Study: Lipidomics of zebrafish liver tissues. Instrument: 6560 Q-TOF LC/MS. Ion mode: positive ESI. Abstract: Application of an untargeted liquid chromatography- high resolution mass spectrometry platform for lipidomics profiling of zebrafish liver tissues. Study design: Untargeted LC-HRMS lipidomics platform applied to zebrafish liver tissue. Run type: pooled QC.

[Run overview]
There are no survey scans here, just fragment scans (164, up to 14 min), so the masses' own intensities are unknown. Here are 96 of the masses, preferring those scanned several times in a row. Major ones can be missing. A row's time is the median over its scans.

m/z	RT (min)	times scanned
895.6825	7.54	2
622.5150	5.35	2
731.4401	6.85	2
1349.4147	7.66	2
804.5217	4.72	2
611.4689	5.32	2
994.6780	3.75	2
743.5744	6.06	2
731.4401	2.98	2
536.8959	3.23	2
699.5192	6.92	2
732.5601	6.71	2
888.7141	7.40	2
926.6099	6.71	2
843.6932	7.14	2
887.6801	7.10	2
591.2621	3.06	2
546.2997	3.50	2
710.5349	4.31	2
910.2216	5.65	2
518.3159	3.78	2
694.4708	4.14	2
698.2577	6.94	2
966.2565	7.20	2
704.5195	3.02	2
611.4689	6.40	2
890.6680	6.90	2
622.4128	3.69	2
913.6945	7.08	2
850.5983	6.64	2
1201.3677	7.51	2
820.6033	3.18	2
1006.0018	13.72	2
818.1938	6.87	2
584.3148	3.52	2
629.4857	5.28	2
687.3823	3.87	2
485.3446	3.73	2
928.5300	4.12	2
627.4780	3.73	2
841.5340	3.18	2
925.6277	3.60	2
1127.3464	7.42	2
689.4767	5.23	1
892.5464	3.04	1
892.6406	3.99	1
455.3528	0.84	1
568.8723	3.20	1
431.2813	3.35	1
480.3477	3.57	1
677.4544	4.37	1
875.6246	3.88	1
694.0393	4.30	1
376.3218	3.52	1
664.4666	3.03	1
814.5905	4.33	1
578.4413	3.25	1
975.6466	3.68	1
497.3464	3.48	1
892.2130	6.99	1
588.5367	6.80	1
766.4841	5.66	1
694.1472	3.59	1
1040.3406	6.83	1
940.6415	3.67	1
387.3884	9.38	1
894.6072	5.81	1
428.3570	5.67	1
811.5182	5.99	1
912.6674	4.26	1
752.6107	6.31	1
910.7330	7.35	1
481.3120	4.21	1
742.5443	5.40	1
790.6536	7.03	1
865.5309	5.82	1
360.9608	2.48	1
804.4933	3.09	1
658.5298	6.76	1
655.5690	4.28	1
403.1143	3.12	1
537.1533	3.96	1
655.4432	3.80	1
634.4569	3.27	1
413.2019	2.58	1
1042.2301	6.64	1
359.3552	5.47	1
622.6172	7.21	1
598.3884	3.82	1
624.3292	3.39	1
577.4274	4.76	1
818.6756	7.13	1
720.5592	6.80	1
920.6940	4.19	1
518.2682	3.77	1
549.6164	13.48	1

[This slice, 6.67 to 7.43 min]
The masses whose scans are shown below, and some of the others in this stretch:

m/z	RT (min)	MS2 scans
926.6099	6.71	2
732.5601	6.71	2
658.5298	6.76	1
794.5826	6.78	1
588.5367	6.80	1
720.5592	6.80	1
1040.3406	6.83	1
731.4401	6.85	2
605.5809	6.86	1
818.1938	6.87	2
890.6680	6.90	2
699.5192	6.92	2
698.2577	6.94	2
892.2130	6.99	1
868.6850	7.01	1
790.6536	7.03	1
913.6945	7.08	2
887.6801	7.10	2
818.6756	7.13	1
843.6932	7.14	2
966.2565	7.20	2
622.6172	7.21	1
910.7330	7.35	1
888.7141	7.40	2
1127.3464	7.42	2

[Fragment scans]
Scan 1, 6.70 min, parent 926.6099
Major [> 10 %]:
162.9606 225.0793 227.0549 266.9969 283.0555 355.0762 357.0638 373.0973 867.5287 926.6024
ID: Precursor loses C3H9N to 867.5287.

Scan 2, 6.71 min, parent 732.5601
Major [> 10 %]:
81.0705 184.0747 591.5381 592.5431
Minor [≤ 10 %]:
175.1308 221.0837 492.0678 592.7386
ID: Ion formula C40H79NO8P+; adduct and structure open. Confidence 0.99. Likely class: Glycerophospholipids.
Assigned peaks: 184.0747 C12H10NO+; 81.0705 C6H9+

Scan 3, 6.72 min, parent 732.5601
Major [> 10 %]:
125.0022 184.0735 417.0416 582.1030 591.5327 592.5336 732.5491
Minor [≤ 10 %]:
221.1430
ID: Ion formula C40H79NO8P+; adduct and structure open. Confidence 1.00. Likely class: Glycerophospholipids.
Assigned peaks: 732.5491 C40H79NO8P+ precursor; 591.5327 C38H71O4+; 184.0735 C5H15NO4P+

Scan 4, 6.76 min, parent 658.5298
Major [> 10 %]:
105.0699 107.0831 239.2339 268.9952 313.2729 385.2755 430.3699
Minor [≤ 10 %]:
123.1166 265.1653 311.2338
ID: Fragments with one fitting formula: 123.1166 C9H15+, 105.0699 C8H9+.

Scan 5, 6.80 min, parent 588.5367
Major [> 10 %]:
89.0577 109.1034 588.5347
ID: Ion formula C36H71NNaO3+; adduct and structure open. Another ion of the same compound would help confirm this.

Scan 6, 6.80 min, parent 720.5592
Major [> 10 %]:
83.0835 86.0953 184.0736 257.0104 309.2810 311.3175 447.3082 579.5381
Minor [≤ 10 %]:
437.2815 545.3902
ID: Ion formula C39H79NO8P+; adduct and structure open.

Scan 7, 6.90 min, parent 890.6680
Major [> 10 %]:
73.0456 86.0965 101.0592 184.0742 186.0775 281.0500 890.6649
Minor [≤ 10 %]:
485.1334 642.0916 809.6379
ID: Lipid: PC 44:6 (C52H92NO8P, [M+H]+).
Assigned peaks: 890.6649 C52H93NO8P+ precursor; 809.6379 C48H90O7P+; 101.0592 C5H9O2+; 86.0965 C5H12N+

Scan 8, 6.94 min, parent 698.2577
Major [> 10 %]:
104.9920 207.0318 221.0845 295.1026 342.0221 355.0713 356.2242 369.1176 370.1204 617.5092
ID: Likely siloxane background ion. Confidence 0.95.

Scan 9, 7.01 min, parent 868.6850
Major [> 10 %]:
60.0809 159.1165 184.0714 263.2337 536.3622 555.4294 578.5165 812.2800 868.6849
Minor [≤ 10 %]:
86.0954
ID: Fragments are those of a phosphatidylcholine. Mass fits PC 42:3, C50H94NO8P, as [M+H]+.
Assigned peaks: 868.6849 C50H95NO8P+ precursor; 578.5165 C36H68NO4+; 536.3622 C31H53O5P+•; 159.1165 C12H15+; 86.0954 C5H12N+; 60.0809 C3H10N+

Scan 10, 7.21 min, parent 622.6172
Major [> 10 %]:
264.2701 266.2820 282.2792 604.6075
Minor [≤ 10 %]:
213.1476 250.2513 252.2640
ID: Cer 18:1;O2/22:0, C40H79NO3, [M+H]+; ceramide by its class-specific fragments.
Assigned peaks: 282.2792 C18H36NO+; 264.2701 C18H34N+; 250.2513 C17H32N+; 213.1476 C12H21O3+

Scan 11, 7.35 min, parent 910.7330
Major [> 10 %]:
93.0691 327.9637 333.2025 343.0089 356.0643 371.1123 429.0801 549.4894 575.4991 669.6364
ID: Ion formula probably C53H101NO8P+.

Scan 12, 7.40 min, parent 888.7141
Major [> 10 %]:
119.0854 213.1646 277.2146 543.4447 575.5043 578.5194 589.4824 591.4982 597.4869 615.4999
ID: Ion formula probably C57H94NO6+. Confidence 0.85. Likely class: Glycerolipids.
Assigned peaks: 615.4999 C39H67O5+; 597.4869 C39H65O4+; 591.4982 C37H67O5+; 589.4824 C37H65O5+; 575.5043 C37H67O4+; 543.4447 C38H57NO+•; 277.2146 C18H29O2+; 213.1646 C16H21+; 119.0854 C9H11+

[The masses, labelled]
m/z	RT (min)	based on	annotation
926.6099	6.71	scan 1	unknown
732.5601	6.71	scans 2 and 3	C40H79NO8P+
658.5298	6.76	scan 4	unknown
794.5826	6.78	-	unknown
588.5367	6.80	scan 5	probably C36H71NNaO3+
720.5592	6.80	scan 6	probably C39H79NO8P+
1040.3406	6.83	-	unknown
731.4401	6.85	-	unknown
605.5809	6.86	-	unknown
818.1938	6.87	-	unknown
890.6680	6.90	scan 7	PC 44:6, C52H92NO8P [M+H]+
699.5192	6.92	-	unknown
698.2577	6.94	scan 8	probably a siloxane background ion
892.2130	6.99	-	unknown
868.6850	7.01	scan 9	PC 42:3, C50H94NO8P [M+H]+
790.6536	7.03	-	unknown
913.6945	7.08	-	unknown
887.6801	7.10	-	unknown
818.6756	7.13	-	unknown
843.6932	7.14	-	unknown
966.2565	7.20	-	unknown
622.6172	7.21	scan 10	Cer 18:1;O2/22:0, C40H79NO3 [M+H]+
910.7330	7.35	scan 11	tentatively C53H101NO8P+
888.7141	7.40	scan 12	tentatively C57H94NO6+
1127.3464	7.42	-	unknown